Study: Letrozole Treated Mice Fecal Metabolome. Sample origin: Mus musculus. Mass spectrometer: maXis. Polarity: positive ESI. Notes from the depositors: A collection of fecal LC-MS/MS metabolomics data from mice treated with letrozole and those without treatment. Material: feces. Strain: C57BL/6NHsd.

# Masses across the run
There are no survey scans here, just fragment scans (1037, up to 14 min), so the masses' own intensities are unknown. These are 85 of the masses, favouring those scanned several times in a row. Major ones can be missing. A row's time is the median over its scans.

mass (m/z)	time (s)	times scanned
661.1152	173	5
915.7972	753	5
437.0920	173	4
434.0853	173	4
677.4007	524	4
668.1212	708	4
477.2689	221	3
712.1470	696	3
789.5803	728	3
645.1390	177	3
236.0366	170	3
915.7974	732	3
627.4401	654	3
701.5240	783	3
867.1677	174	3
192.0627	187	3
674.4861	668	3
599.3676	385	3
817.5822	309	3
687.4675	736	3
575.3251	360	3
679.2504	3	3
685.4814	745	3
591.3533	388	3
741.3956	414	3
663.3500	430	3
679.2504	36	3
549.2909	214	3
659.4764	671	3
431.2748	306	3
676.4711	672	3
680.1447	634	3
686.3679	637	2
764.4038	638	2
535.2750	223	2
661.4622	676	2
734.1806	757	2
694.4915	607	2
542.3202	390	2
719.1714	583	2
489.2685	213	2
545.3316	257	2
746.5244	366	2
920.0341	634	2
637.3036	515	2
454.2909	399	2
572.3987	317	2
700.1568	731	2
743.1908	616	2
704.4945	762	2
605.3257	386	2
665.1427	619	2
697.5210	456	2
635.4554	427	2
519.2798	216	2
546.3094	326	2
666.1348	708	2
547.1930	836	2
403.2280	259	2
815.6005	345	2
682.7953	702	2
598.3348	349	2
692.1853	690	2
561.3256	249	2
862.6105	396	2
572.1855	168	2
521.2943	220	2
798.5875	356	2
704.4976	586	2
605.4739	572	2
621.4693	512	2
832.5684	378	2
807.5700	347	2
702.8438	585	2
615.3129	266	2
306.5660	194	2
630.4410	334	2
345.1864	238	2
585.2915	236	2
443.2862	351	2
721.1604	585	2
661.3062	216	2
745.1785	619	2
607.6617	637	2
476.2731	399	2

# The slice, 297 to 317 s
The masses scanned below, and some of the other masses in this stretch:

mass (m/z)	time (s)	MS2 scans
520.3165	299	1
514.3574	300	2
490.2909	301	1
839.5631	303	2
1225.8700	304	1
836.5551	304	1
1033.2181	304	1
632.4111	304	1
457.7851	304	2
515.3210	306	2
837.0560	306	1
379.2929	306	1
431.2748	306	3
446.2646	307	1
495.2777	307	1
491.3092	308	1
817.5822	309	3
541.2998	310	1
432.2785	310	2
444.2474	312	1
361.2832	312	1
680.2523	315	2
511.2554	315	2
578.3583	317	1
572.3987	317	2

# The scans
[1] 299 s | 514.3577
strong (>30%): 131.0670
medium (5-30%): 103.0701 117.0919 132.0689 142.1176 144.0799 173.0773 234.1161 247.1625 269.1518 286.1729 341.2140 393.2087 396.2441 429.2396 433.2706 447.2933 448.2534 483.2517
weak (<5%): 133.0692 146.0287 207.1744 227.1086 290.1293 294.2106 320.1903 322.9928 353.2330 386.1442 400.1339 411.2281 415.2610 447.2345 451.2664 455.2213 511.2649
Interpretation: Ion formula probably C24H52NO10+. This ion alone may not settle the call. Much of the strong signal is not assigned to this ion.

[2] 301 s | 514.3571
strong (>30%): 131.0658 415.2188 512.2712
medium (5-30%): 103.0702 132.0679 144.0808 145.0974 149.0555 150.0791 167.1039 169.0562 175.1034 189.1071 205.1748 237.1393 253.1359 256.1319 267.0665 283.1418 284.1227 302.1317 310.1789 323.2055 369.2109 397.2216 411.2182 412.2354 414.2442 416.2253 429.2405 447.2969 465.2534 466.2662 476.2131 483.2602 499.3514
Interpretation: Ion formula probably C24H52NO10+. This ion alone may not settle the call. Much of the strong signal is not assigned to this ion.

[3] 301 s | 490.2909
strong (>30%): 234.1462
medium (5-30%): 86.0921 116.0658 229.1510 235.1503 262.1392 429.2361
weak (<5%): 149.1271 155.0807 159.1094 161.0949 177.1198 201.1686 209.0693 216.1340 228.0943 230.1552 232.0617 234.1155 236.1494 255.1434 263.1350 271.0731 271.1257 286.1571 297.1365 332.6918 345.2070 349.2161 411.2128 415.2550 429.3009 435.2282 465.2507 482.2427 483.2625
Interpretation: C26H40N3O6+; most likely C26H39N3O6 as [M+H]+. No structure assigned. This scan alone may not settle the call.
Peak formulas, by exact mass:
- m/z 229.1510 C11H21N2O3+
- m/z 234.1462 C14H20NO2+
- m/z 262.1392 C15H20NO3+
- m/z 429.2361 C24H33N2O5+ (loss of C2H7NO)

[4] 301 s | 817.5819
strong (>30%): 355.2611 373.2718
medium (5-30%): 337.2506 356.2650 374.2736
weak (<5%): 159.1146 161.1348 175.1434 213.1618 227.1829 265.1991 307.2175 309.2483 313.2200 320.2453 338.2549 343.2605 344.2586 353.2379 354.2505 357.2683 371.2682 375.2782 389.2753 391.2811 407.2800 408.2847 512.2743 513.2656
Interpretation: The ion is C48H81O10+.
Peak formulas, by exact mass:
- m/z 337.2506 C24H33O+
- m/z 355.2611 C24H35O2+
- m/z 373.2718 C24H37O3+
- m/z 391.2811 C24H39O4+

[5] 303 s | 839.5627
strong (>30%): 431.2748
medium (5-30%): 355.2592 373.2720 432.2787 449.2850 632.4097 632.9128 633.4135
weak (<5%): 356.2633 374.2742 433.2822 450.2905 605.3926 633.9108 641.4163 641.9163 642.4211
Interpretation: The ion is C48H80NaO10+. Class: Steroids and steroid derivatives.
Peak formulas, by exact mass:
- m/z 373.2720 C24H37O3+

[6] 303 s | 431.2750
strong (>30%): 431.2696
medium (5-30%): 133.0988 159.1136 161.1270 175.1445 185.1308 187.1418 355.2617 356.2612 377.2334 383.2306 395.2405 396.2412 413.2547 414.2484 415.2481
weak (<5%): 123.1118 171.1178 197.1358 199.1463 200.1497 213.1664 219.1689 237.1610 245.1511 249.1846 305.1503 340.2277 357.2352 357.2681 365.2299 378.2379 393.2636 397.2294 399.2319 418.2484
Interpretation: Ion formula probably C24H40NaO5+.

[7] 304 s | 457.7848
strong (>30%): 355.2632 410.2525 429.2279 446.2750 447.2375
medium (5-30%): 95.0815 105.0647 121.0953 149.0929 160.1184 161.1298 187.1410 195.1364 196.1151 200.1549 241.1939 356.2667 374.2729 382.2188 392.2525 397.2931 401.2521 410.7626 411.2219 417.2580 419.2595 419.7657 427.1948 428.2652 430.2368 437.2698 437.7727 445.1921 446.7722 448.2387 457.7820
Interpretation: Fragments with one fitting formula: 121.0953 C4H13N2O2+.

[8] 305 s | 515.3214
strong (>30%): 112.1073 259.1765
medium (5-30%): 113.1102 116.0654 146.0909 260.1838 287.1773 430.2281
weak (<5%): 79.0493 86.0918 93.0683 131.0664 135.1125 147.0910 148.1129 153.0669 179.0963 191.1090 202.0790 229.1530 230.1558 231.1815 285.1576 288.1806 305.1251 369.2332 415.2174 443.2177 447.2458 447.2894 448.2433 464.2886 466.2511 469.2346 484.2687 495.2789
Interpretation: C28H43N4O5+; most likely C28H42N4O5 as [M+H]+. No structure assigned. Class: Carboxylic acids and derivatives.
Peak formulas, by exact mass:
- m/z 146.0909 C5H12N3O2+
- m/z 229.1530 C11H21N2O3+
- m/z 259.1765 C16H23N2O+
- m/z 260.1838 C13H26NO4+
- m/z 430.2281 C23H32N3O5+ (loss of C5H11N)

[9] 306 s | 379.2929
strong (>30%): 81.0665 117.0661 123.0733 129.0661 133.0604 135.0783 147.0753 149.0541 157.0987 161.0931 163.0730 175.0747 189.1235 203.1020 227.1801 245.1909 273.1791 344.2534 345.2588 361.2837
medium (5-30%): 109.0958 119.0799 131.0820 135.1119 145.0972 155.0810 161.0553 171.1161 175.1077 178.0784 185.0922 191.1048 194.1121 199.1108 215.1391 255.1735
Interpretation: Neutral losses: H2O + NH3 to 344.2534. Fragments with one fitting formula: 119.0799 C4H11N2O2+.

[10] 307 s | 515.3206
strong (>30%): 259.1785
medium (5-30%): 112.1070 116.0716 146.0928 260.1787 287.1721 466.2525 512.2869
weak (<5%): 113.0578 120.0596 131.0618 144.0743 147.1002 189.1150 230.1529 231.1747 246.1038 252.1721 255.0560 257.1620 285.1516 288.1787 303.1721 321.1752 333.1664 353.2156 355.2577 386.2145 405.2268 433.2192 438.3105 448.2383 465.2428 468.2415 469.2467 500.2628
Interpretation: C28H43N4O5+; most likely C28H42N4O5 as [M+H]+. No structure assigned. Class: Carboxylic acids and derivatives. This scan alone may not settle the call.
Peak formulas, by exact mass:
- m/z 259.1785 C16H23N2O+
- m/z 287.1721 C17H23N2O2+
- m/z 288.1787 C14H26NO5+

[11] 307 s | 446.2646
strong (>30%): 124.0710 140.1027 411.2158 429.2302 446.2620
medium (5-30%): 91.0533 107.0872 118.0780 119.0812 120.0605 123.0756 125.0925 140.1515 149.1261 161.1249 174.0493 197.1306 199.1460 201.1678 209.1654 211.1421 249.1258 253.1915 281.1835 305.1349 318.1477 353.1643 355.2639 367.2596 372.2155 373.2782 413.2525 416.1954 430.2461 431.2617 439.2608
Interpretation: Ion formula probably C24H36N3O5+.

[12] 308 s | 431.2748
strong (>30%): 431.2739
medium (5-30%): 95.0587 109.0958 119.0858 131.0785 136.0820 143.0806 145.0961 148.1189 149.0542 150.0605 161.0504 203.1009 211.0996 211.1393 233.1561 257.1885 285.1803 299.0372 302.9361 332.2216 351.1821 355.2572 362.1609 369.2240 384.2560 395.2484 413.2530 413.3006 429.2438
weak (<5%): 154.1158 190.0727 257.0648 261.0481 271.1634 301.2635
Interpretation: Ion formula probably C24H40NaO5+.

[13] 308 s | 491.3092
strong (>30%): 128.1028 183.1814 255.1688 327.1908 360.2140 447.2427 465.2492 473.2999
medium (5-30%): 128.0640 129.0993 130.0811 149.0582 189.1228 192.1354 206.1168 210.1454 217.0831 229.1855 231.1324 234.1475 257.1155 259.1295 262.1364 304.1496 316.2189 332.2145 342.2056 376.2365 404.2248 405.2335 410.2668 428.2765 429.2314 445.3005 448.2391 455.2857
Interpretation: Ion formula probably C27H43N2O6+.
Possible structures for C27H42N2O6 [M+H]+ (probability):
- CC12CCC(=O)C=C1CCC1C2C(O)CC2(C)C1CCC2(O)C(=O)COC(=O)C(N)CCCCN (14%)
- not listed (86%)
Peak formulas, by exact mass:
- m/z 149.0582 C9H9O2+
- m/z 192.1354 C12H18NO+
- m/z 210.1454 C12H20NO2+
- m/z 217.0831 C13H13O3+
- m/z 231.1324 C10H19N2O4+
- m/z 234.1475 C14H20NO2+
- m/z 255.1688 C13H23N2O3+
- m/z 257.1155 C16H17O3+
- m/z 259.1295 C16H19O3+
- m/z 304.1496 C17H22NO4+
- m/z 327.1908 C21H27O3+
- m/z 342.2056 C24H26N2+•
- m/z 360.2140 C21H30NO4+
- m/z 376.2365 C26H32O2+•
- m/z 404.2248 C22H32N2O5+•
- m/z 405.2335 C22H33N2O5+ (loss of C5H10O)
- m/z 410.2668 C26H36NO3+
- m/z 428.2765 C26H38NO4+ (loss of CH5NO2)
- m/z 429.2314 C24H33N2O5+
- m/z 445.3005 C26H41N2O4+ (loss of CH2O2)
- m/z 447.2427 C24H35N2O6+ (loss of C3H8)
- m/z 455.2857 C27H39N2O4+ (loss of 2 H2O)

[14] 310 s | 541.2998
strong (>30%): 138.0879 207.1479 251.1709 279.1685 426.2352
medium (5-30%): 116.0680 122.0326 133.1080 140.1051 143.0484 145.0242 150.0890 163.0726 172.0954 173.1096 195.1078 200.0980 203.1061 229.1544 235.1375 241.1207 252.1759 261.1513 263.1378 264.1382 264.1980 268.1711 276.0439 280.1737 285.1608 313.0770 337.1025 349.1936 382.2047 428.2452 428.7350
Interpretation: Ion formula probably C29H41N4O6+. This scan alone may not settle the call.
Peak formulas, by exact mass:
- m/z 122.0326 C5H4N3O+
- m/z 138.0879 C6H10N4+•
- m/z 140.1051 C8H14NO+
- m/z 143.0484 C10H7O+
- m/z 150.0890 C9H12NO+
- m/z 163.0726 C10H11O2+
- m/z 172.0954 C8H14NO3+
- m/z 207.1479 C12H19N2O+
- m/z 235.1375 C8H19N4O4+
- m/z 241.1207 C16H17O2+
- m/z 251.1709 C14H23N2O2+
- m/z 261.1513 C10H21N4O4+
- m/z 263.1378 C14H19N2O3+
- m/z 279.1685 C15H23N2O3+
- m/z 285.1608 C22H21+
- m/z 313.0770 C16H13N2O5+
- m/z 337.1025 C20H17O5+
- m/z 349.1936 C27H25+
- m/z 382.2047 C19H30N2O6+•
- m/z 426.2352 C24H32N3O4+

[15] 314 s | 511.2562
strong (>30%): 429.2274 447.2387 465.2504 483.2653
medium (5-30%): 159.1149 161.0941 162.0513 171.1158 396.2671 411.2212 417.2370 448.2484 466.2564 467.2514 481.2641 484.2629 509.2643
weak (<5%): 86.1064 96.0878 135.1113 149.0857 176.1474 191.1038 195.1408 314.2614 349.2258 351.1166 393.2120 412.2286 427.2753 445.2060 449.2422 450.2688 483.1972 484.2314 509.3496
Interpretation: Neutral losses: CH2O2 + H2O to 447.2387. Fragments with one fitting formula: 171.1158 C13H15+, 159.1149 C12H15+.

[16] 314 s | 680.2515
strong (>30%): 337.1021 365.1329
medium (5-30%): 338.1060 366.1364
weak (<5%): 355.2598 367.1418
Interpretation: Ranked ion formulas (unconfirmed): C25H47NO18P+ 0.25.

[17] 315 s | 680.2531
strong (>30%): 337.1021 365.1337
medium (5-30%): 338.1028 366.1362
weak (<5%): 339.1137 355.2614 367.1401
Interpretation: Ranked ion formulas (unconfirmed): C32H42NO15+ 0.44.

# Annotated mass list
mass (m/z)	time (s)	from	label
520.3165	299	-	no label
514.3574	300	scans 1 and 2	tentatively C24H52NO10+ (the spectrum may be mixed)
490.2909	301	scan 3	probably C26H39N3O6 [M+H]+
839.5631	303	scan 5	C48H80NaO10+
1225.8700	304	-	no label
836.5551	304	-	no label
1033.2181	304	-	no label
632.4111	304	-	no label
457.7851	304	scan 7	no label
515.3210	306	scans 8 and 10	probably C28H42N4O5 [M+H]+
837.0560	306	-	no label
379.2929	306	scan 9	no label
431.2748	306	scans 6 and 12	tentatively C24H40NaO5+
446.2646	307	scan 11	tentatively C24H36N3O5+
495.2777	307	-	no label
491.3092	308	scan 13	tentatively C27H43N2O6+
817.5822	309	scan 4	C48H81O10+
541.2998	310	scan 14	tentatively C29H41N4O6+
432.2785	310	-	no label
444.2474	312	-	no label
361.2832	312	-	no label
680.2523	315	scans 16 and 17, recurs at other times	no label (perhaps background, or a peak's tail)
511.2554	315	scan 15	no label
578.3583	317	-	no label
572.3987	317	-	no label